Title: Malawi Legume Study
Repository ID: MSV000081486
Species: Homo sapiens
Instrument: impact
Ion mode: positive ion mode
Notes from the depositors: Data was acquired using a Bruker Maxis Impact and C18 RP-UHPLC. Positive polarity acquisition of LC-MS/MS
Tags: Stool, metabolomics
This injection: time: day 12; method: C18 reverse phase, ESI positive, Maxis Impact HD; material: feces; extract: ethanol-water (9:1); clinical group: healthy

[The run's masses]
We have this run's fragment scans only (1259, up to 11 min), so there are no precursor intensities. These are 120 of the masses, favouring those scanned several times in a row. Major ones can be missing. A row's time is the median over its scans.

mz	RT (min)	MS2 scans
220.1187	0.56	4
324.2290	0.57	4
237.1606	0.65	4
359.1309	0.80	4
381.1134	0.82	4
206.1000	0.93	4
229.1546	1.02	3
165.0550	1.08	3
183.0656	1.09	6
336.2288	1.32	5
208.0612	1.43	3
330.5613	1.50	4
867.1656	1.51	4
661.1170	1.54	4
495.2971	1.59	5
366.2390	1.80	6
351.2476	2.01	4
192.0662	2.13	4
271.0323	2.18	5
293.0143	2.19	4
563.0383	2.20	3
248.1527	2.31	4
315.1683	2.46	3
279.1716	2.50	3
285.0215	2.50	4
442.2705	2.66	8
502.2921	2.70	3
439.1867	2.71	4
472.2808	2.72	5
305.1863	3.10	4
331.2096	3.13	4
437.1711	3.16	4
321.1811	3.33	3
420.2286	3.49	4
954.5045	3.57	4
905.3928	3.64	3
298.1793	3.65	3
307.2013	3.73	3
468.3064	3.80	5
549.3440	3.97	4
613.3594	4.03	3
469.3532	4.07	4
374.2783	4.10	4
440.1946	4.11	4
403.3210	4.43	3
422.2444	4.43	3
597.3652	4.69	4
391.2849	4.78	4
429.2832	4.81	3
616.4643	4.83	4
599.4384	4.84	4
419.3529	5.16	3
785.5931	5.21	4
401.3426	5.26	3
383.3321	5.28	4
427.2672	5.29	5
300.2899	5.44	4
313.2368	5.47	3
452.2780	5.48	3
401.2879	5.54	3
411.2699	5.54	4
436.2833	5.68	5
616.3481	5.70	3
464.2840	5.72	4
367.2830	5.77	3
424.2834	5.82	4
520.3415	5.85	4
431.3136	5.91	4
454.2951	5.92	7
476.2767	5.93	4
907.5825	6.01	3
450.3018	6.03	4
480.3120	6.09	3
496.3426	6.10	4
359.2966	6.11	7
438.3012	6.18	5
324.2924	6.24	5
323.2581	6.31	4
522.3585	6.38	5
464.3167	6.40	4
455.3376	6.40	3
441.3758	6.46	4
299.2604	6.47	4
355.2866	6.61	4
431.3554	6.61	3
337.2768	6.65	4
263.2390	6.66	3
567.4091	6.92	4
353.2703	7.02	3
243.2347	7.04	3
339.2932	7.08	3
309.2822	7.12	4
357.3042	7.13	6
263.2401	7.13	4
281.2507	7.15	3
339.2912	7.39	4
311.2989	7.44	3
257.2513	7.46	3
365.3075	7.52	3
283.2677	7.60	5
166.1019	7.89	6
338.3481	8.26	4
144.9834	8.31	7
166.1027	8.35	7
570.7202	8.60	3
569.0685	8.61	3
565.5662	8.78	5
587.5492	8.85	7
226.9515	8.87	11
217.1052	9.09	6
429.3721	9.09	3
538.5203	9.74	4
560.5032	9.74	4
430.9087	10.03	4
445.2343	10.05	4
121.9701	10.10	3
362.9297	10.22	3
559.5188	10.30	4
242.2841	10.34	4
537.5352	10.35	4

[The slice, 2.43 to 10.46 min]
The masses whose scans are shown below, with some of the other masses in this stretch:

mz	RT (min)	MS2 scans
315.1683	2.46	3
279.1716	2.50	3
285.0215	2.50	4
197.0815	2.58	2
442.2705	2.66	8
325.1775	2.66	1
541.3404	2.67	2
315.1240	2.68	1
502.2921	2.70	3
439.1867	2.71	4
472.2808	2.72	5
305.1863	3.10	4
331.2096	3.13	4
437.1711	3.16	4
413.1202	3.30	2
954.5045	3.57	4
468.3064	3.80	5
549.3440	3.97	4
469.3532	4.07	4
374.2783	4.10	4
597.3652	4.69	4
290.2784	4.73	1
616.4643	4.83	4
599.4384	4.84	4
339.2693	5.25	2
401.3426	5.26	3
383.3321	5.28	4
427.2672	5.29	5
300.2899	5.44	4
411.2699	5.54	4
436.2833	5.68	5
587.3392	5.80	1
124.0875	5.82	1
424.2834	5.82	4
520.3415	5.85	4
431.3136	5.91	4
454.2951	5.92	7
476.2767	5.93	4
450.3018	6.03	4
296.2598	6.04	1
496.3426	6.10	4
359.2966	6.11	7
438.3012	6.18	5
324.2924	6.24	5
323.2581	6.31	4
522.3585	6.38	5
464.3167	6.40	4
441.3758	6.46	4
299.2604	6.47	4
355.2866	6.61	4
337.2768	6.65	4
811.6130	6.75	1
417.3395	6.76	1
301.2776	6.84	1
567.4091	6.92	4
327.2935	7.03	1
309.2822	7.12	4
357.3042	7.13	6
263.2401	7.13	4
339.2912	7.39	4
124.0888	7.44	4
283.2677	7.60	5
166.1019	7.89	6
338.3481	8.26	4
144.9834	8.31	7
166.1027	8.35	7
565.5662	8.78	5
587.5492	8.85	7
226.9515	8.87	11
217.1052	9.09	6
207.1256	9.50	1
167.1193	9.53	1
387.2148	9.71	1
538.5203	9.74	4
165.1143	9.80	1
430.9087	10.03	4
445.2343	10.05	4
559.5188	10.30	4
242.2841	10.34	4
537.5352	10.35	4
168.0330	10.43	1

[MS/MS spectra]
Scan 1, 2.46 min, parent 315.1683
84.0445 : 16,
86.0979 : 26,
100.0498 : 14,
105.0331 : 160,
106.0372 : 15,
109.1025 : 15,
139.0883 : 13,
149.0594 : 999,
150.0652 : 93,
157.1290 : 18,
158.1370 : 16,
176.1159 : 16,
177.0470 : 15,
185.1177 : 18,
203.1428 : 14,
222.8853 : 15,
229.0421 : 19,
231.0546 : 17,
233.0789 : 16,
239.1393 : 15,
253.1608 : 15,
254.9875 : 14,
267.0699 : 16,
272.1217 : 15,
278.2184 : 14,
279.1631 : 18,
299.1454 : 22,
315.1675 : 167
Ion formula probably C18H23N2O3+. This scan alone may not settle the call. (p = 0.62).
Peak assignments: 105.0331: C7H5O+ | 149.0594: C9H9O2+ | 315.1675: precursor

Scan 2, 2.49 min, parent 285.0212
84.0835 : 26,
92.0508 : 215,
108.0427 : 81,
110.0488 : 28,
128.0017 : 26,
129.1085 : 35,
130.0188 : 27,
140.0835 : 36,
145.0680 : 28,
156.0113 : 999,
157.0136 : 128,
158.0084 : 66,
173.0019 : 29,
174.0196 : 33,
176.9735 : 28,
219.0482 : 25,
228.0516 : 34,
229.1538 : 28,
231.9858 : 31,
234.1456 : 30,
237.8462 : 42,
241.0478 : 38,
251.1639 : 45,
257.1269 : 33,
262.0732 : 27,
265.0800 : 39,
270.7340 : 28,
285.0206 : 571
[M+H]+ of C10H9ClN4O2S; best candidate, uncertain: Sulfaclozine, Nc1ccc(S(=O)(=O)Nc2cncc(Cl)n2)cc1. (p = 0.54). Likely class: Benzene and substituted derivatives. This scan alone may not settle the call.
Peak assignments: 92.0508: C6H6N+ | 156.0113: C6H6NO2S+ | 285.0206: precursor
Structure candidates for C10H9ClN4O2S [M+H]+, most likely first: Sulfaclozine, Nc1ccc(S(=O)(=O)Nc2cncc(Cl)n2)cc1 0.54 | Sulfachloropyridazine, Nc1ccc(S(=O)(=O)Nc2ccc(Cl)nn2)cc1 0.31 | other 0.15

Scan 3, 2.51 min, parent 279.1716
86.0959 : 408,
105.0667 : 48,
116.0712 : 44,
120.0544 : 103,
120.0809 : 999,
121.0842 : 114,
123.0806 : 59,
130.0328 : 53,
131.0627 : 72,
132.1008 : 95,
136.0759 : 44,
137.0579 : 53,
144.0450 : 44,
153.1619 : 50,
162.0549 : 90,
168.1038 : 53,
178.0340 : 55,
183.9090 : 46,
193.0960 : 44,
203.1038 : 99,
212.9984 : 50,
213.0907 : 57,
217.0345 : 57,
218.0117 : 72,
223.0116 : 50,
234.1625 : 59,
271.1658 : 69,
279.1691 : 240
C15H23N2O3+; most likely C15H22N2O3 as [M+H]+. No structure assigned. (p = 0.86). Likely class: Carboxylic acids and derivatives.
Peak assignments: 86.0959: C5H12N+ | 105.0667: C3H9N2O2+ | 116.0712: C5H10NO2+ | 120.0809: C8H10N+ | 123.0806: C8H11O+ | 132.1008: C6H14NO2+ | 136.0759: C8H10NO+ | 144.0450: C9H6NO+ | 162.0549: C9H8NO2+ | 193.0960: C10H13N2O2+ (C5H10O lost) | 279.1691: precursor

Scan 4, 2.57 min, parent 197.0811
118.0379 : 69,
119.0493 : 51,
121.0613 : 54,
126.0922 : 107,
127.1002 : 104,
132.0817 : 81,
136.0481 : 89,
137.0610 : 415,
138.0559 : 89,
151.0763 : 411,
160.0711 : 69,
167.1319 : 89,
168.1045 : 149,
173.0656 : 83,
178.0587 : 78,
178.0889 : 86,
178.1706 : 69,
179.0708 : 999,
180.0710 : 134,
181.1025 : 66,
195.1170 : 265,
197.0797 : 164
C10H13O4+; most likely C10H12O4 as [M+H]+. No structure assigned. (p = 0.82).
Peak assignments: 119.0493: C8H7O+ (C2H6O3 lost) | 137.0610: C8H9O2+ (C2H4O2 lost) | 151.0763: C9H11O2+ (CH2O2 lost) | 179.0708: C10H11O3+ (H2O lost) | 197.0797: precursor
Structure candidates for C10H12O4 [M+H]+, most likely first: Xanthoxylin, COc1cc(O)c(C(C)=O)c(OC)c1 0.20 | 6-[(E)-3-hydroxyprop-1-enyl]-4-methoxy-5-methylpyran-2-one, COc1cc(=O)oc(C=CCO)c1C 0.06 | other 0.74

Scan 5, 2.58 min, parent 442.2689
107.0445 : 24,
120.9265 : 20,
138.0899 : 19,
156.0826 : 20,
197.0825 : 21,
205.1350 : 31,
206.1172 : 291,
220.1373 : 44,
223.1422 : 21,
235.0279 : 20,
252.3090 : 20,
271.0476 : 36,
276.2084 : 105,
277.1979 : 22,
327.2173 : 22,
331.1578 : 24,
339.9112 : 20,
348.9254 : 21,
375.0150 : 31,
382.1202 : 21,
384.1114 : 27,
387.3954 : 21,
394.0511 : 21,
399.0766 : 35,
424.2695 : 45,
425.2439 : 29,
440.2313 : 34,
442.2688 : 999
Ion formula probably C25H36N3O4+. This scan alone may not settle the call. (p = 0.79).
Peak assignments: 107.0445: C2H7N2O3+ | 197.0825: C10H13O4+ | 205.1350: C12H17N2O+ | 206.1172: C12H16NO2+ | 425.2439: C25H33N2O4+ (NH3 lost) | 442.2688: precursor

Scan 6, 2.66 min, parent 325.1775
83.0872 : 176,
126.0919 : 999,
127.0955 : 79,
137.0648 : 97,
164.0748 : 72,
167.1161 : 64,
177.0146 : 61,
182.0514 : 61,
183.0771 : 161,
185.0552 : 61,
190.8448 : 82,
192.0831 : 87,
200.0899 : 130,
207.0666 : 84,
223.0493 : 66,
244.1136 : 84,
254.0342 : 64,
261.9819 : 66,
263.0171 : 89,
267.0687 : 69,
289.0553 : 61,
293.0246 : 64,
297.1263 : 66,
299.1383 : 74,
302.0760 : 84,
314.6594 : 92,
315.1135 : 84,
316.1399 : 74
Ion formula probably C16H25N2O5+. This scan alone may not settle the call. (p = 0.60).
Peak assignments: 126.0919: C7H12NO+ | 183.0771: C8H11N2O3+ | 185.0552: C7H9N2O4+ | 207.0666: C11H11O4+

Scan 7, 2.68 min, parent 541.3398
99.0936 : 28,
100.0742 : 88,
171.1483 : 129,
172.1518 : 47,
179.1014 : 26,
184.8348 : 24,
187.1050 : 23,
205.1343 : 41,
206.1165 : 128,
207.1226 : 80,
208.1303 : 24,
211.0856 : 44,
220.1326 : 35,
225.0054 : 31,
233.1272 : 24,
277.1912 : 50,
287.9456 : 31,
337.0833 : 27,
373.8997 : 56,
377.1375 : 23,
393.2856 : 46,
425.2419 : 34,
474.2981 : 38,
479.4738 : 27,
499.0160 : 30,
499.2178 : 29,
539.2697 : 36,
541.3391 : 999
Ion formula probably C30H45N4O5+. This scan alone may not settle the call. (p = 0.76).
Peak assignments: 171.1483: C9H19N2O+ | 179.1014: C6H15N2O4+ | 205.1343: C12H17N2O+ | 208.1303: C7H18N3O4+ | 211.0856: C13H11N2O+ | 220.1326: C13H18NO2+ | 233.1272: C13H17N2O2+ | 277.1912: C16H25N2O2+ | 393.2856: C21H37N4O3+ | 425.2419: C25H33N2O4+ | 474.2981: C26H40N3O5+ (C4H5N lost) | 541.3391: precursor

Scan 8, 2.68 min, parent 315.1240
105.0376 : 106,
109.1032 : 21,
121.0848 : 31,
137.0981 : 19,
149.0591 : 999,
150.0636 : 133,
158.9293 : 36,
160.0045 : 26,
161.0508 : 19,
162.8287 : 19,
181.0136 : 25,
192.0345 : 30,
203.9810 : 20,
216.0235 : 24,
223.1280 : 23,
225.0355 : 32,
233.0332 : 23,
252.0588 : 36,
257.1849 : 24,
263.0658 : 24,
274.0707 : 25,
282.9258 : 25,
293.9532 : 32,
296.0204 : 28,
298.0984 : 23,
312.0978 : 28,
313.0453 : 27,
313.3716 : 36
Likely Diethylene glycol dibenzoate, O=C(OCCOCCOC(=O)c1ccccc1)c1ccccc1 (C18H18O5, [M+H]+). This scan alone may not settle the call. (p = 0.86).
Peak assignments: 149.0591: C9H9O2+ (piece *CCOC(=O)c1ccccc1)
Structure candidates for C18H18O5 [M+H]+, most likely first: Diethylene glycol dibenzoate, O=C(OCCOCCOC(=O)c1ccccc1)c1ccccc1 0.86 | other 0.14

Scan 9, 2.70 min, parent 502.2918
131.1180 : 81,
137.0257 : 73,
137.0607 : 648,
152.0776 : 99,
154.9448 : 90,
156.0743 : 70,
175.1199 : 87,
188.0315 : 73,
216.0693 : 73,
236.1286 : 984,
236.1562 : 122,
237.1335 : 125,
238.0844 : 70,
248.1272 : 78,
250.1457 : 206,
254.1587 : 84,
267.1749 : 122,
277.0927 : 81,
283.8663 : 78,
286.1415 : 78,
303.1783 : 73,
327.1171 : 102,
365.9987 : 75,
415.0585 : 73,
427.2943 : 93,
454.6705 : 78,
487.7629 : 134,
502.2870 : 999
Ion formula probably C27H40N3O6+. This scan alone may not settle the call. (p = 0.78).
Peak assignments: 131.1180: C6H15N2O+ | 137.0607: C8H9O2+ | 236.1286: C13H18NO3+ | 248.1272: C14H18NO3+ | 250.1457: C14H20NO3+ | 254.1587: C10H24NO6+ | 267.1749: C19H23O+ | 427.2943: C26H39N2O3+ (CHNO3 lost) | 502.2870: precursor

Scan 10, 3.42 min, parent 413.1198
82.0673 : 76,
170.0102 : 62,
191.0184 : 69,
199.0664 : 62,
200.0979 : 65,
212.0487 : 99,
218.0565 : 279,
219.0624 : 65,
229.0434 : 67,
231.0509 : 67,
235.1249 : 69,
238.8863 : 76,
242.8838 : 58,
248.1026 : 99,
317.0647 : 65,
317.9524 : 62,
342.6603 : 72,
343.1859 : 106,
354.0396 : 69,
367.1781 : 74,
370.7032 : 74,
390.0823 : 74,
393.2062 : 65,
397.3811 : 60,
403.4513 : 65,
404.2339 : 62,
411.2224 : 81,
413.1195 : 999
Ion formula probably C20H22NaO8+.

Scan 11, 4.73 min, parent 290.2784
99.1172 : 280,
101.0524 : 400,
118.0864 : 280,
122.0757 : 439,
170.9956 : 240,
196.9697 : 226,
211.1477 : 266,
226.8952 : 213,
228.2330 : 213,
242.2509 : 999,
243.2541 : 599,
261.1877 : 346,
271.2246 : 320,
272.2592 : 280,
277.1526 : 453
Low-mass fragments fit 118.0864 C5H12NO2+, 99.1172 C7H15+. No confident formula. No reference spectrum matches.

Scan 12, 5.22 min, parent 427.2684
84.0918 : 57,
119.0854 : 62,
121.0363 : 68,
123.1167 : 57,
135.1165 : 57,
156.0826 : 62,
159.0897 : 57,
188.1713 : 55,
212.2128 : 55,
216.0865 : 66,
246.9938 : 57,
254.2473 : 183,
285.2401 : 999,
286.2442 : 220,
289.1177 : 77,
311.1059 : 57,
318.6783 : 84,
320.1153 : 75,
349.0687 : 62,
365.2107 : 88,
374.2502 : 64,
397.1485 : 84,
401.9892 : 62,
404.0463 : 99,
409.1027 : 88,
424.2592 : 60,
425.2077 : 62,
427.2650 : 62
Low-mass fragments fit 135.1165 C10H15+, 123.1167 C9H15+, 119.0854 C9H11+. No confident formula. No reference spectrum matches.

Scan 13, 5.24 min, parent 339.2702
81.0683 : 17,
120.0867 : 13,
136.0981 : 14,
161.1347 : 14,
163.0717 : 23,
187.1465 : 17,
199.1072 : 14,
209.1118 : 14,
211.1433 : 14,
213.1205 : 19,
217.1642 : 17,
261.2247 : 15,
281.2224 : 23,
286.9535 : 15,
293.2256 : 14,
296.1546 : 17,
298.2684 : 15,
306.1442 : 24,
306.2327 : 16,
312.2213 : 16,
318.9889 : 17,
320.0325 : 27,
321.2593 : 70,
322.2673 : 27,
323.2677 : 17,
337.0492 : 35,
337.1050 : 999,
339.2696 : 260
Ion formula probably C24H35O+. This scan alone may not settle the call. Some main peaks are unassigned, so the spectrum may be mixed.

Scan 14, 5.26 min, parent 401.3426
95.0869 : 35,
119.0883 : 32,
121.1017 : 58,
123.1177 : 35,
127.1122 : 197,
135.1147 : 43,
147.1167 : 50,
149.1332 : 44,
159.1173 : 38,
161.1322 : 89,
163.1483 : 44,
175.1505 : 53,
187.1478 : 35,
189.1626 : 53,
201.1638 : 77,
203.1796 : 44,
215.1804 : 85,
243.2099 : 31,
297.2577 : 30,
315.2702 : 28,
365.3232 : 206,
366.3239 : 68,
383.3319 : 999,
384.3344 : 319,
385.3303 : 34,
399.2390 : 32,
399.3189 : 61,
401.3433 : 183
Tentatively 24-oxocholesterol (LMST01010133), CC(C)C(=O)CCC(C)C1CCC2C3CC=C4CC(O)CCC4(C)C3CCC12C or a related isomer (C27H44O2, [M+H]+). (p = 0.57). Likely class: Steroids and steroid derivatives.
Peak assignments: 121.1017: C9H13+ | 127.1122: C8H15O+ | 147.1167: C11H15+ | 149.1332: C11H17+ | 161.1322: C12H17+ | 163.1483: C12H19+ | 189.1626: C14H21+ | 201.1638: C15H21+ | 203.1796: C15H23+ | 215.1804: C16H23+ | 365.3232: C27H41+ (2 H2O lost) | 383.3319: C27H43O+ (H2O lost) | 401.3433: precursor
Structure candidates for C27H44O2 [M+H]+, most likely first: 24-oxocholesterol (LMST01010133), CC(C)C(=O)CCC(C)C1CCC2C3CC=C4CC(O)CCC4(C)C3CCC12C 0.26 | other 0.74

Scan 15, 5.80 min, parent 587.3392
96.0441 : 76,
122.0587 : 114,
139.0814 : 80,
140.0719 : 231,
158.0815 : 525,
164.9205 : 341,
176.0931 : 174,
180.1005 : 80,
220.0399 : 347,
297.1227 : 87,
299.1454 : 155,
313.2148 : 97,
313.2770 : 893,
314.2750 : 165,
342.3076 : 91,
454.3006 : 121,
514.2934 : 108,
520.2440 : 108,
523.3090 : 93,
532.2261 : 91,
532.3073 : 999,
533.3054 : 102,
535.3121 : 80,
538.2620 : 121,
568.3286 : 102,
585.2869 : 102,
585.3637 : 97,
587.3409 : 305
Ion formula probably C26H47N6O9+. This spectrum alone may not be enough to confirm it. (p = 0.68).
Peak assignments: 96.0441: C5H6NO+ | 140.0719: C7H10NO2+ | 158.0815: C7H12NO3+ | 297.1227: C17H17N2O3+ | 535.3121: C22H43N6O9+ (C4H4 lost) | 587.3409: precursor

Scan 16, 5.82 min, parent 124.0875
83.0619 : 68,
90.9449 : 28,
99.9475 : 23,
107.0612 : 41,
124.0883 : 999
Ion formula probably C6H10N3+. This scan alone may not settle the call.

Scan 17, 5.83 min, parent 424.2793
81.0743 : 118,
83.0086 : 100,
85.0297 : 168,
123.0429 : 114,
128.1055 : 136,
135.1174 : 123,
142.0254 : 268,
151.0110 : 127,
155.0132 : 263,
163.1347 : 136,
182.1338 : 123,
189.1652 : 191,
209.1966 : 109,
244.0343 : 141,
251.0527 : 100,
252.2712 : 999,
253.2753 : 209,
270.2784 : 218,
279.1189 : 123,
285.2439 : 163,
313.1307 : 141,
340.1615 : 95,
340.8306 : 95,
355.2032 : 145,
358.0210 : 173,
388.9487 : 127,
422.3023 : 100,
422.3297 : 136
Ion formula probably C20H43NO6P+. This scan alone may not settle the call.

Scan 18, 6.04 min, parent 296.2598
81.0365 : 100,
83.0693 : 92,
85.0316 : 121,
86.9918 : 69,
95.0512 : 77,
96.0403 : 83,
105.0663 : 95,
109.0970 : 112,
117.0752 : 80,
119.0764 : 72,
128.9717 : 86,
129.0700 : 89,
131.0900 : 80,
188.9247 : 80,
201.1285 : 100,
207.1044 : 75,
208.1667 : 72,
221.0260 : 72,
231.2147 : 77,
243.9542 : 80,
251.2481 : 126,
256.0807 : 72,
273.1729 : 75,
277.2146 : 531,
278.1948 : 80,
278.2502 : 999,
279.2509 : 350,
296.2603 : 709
Ion formula probably C18H34NO2+.

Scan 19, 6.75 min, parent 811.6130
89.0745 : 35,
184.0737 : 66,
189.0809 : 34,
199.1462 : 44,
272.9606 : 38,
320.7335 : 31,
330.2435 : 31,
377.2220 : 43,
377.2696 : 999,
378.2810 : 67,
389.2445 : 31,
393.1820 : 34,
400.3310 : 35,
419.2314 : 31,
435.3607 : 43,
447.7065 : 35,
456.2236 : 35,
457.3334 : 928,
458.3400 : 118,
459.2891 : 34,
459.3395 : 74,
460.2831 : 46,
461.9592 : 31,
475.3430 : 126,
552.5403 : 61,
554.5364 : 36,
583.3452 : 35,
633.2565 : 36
Ion formula probably C42H88N2O10P+. Another ion of the same compound would help confirm this. (p = 0.53).
Peak assignments: 184.0737: C5H15NO4P+ | 378.2810: C26H36NO+ | 459.3395: C24H47N2O6+

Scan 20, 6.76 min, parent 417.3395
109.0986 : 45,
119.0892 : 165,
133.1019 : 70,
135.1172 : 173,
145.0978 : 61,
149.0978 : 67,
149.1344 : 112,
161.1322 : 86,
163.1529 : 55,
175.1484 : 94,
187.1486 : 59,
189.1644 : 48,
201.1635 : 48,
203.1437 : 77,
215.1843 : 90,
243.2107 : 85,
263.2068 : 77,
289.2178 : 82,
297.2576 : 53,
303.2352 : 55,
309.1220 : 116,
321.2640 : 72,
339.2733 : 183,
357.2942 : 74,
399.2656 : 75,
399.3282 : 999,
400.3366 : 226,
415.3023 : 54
Ion formula C27H45O3+; adduct and structure open. (p = 0.95).
Peak assignments: 133.1019: C10H13+ | 135.1172: C10H15+ | 161.1322: C12H17+ | 175.1484: C13H19+ | 187.1486: C14H19+ | 189.1644: C14H21+ | 201.1635: C15H21+ | 203.1437: C14H19O+ | 243.2107: C18H27+ | 289.2178: C19H29O2+ | 297.2576: C22H33+ | 399.3282: C27H43O2+ (H2O lost)
Structure candidates for C27H44O3 [M+H]+, most likely first: Tacalcitol, C=C1C(=CC=C2CCCC3(C)C2CCC3C(C)CCC(O)C(C)C)CC(O)CC1O 0.10 | 3-hydroxy-5-cholestenoic acid, CC(CCCC(C)C1CCC2C3CC=C4CC(O)CCC4(C)C3CCC12C)C(=O)O 0.07 | other 0.83

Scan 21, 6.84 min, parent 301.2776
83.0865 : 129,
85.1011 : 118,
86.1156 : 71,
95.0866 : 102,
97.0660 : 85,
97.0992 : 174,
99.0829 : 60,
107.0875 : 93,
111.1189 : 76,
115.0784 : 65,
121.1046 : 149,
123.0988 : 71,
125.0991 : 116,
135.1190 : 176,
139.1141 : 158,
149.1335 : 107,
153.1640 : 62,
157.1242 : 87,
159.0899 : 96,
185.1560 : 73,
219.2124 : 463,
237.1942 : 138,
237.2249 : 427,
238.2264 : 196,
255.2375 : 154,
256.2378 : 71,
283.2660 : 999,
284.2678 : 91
Neutral losses: H2O to 283.2660. Low-mass fragments fit 97.0660 C6H9O+, 95.0866 C7H11+, 85.1011 C6H13+, 83.0865 C6H11+. No confident formula. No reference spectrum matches.

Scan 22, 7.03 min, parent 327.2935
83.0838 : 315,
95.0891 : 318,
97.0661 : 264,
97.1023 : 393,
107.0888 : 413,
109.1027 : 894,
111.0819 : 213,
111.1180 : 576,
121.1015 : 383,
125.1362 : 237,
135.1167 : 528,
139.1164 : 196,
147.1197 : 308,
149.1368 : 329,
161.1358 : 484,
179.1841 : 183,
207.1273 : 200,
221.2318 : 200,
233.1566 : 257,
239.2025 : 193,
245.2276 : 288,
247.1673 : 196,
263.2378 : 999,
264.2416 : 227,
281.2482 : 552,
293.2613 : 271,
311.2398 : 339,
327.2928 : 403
Low-mass fragments fit 121.1015 C9H13+, 111.1180 C8H15+, 97.1023 C7H13+, 97.0661 C6H9O+. No confident formula. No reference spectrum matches.

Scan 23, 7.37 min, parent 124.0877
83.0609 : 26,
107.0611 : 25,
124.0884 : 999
Ion formula C6H10N3+; adduct and structure open. (p = 1.00).
Peak assignments: 83.0609: C4H7N2+ (C2H3N lost) | 107.0611: C6H7N2+ (NH3 lost) | 124.0884: precursor

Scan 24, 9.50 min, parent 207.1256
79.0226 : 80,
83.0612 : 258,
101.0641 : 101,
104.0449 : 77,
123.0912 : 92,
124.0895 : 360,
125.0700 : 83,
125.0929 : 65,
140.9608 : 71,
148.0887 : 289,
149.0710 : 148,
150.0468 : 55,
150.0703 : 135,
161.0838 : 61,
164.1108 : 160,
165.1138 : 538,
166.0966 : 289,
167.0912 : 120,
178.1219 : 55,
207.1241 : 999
Ion formula C10H15N4O+; adduct and structure open. (p = 0.92).
Peak assignments: 83.0612: C4H7N2+ | 123.0912: C7H11N2+ (C3H4N2O lost) | 125.0700: C6H9N2O+ (C4H6N2 lost) | 149.0710: C8H9N2O+ (C2H6N2 lost) | 165.1138: C8H13N4+ (C2H2O lost) | 166.0966: C8H12N3O+ (C2H3N lost) | 207.1241: precursor

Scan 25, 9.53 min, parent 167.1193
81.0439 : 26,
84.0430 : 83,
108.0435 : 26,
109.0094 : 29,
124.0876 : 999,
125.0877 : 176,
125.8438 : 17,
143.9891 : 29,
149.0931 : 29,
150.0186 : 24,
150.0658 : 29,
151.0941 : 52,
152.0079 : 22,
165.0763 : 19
Tentative formulas, best first: C9H15N2O+ 0.19. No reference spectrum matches.

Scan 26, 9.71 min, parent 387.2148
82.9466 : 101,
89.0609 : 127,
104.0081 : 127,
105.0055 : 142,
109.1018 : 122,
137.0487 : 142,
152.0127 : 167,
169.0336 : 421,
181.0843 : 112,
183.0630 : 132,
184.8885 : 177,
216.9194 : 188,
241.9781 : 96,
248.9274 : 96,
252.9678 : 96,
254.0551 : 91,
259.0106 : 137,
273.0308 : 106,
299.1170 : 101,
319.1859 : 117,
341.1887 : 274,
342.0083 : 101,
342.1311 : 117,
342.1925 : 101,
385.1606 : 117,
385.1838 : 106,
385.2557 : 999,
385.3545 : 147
Low-mass fragments fit 109.1018 C8H13+, 89.0609 C4H9O2+. No confident formula. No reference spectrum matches.

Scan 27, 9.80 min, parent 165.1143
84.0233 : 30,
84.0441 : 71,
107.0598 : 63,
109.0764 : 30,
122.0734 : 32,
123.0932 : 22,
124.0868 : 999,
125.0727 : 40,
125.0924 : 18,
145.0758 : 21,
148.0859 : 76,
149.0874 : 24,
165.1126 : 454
Ion formula C8H13N4+; adduct and structure open. (p = 1.00).
Peak assignments: 107.0598: C6H7N2+ (C2H6N2 lost) | 124.0868: C6H10N3+ (C2H3N lost) | 148.0859: C8H10N3+ (NH3 lost) | 165.1126: precursor

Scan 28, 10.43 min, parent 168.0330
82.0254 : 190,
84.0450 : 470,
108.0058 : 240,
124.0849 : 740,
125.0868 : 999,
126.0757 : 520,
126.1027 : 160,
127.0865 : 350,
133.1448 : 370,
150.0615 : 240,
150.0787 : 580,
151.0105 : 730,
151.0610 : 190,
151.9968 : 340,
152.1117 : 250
No confident formula. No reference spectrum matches.

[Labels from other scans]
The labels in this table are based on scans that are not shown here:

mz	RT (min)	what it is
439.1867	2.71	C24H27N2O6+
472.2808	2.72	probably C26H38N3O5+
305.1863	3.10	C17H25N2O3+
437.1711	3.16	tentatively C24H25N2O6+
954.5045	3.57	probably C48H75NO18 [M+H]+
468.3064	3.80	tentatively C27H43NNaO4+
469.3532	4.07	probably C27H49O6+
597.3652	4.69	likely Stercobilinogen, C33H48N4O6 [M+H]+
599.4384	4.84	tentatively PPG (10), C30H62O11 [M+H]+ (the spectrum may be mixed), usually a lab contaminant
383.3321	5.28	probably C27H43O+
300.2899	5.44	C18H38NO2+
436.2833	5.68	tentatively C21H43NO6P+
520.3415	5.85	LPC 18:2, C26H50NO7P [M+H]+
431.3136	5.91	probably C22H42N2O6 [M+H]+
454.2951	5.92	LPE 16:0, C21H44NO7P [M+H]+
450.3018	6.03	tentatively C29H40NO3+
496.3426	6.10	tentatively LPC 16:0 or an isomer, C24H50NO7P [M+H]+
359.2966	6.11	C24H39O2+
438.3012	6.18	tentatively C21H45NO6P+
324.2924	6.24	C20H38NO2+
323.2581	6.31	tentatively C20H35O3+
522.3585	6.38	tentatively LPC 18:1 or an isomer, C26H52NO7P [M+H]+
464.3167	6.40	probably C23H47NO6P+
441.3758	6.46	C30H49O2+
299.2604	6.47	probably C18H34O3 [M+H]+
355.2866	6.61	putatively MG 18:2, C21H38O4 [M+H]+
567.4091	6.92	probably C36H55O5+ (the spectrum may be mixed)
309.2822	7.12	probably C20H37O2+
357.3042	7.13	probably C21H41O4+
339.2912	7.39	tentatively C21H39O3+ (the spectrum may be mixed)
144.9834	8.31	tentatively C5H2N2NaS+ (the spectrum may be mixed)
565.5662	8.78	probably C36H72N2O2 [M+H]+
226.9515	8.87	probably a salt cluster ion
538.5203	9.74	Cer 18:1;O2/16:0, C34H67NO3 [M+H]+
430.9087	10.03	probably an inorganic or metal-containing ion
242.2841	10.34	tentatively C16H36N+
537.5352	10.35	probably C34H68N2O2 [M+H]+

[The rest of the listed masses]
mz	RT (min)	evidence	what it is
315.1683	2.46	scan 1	tentatively C18H23N2O3+
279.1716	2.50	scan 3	probably C15H22N2O3 [M+H]+
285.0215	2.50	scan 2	tentatively Sulfaclozine, C10H9ClN4O2S [M+H]+, often an added standard
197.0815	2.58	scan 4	probably C10H12O4 [M+H]+
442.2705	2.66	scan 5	tentatively C25H36N3O4+
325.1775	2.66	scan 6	tentatively C16H25N2O5+
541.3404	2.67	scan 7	tentatively C30H45N4O5+
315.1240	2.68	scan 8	likely Diethylene glycol dibenzoate, C18H18O5 [M+H]+, usually a lab contaminant
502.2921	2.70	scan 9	tentatively C27H40N3O6+
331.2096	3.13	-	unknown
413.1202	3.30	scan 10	tentatively C20H22NaO8+
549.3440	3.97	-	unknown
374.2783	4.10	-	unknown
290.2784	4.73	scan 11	unknown
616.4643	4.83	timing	probably [M+NH4]+ of the molecule that gives 599.4384 (tentatively PPG (10)), usually a lab contaminant
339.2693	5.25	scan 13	tentatively C24H35O+ (the spectrum may be mixed)
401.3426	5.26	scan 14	tentatively 24-oxocholesterol (LMST01010133) or an isomer, C27H44O2 [M+H]+
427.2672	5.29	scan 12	unknown
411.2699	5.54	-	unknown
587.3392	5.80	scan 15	tentatively C26H47N6O9+
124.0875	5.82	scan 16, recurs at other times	tentatively C6H10N3+ (perhaps background, or a peak's tail)
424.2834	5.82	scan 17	tentatively C20H43NO6P+
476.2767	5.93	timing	probably [M+Na]+ of the molecule that gives 454.2951 (LPE 16:0)
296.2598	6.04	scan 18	tentatively C18H34NO2+
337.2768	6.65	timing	probably [M+H-H2O]+ of the molecule that gives 355.2866 (putatively MG 18:2)
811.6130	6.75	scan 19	tentatively C42H88N2O10P+
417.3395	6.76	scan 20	C27H45O3+
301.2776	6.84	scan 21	unknown
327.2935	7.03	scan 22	unknown
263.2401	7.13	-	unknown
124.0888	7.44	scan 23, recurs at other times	C6H10N3+ (perhaps background, or a peak's tail)
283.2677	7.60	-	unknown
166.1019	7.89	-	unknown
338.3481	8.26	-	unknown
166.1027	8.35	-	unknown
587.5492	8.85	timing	probably [M+Na]+ of the molecule that gives 565.5662 (C36H72N2O2)
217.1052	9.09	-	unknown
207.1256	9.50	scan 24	C10H15N4O+
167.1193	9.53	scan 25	unknown
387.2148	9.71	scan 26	unknown
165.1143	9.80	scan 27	C8H13N4+
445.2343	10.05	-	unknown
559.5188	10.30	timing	probably [M+Na]+ of the molecule that gives 537.5352 (C34H68N2O2)
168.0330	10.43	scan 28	unknown

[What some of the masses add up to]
- At 4.84 min, 2 masses probably come from one molecule, tentatively PPG (10) (C30H62O11), usually a lab contaminant: 599.4384 [M+H]+ and 616.4643 [M+NH4]+.
- At 5.92 min, 2 masses probably come from one molecule, LPE 16:0 (C21H44NO7P): 454.2951 [M+H]+ and 476.2767 [M+Na]+.
- At 6.61 min, 2 masses probably come from one molecule, putatively MG 18:2 (C21H38O4): 355.2866 [M+H]+ and 337.2768 [M+H-H2O]+.
- At 8.78 min, 2 masses probably come from one molecule, C36H72N2O2: 565.5662 [M+H]+ and 587.5492 [M+Na]+.
- At 10.35 min, 2 masses probably come from one molecule, C34H68N2O2: 537.5352 [M+H]+ and 559.5188 [M+Na]+.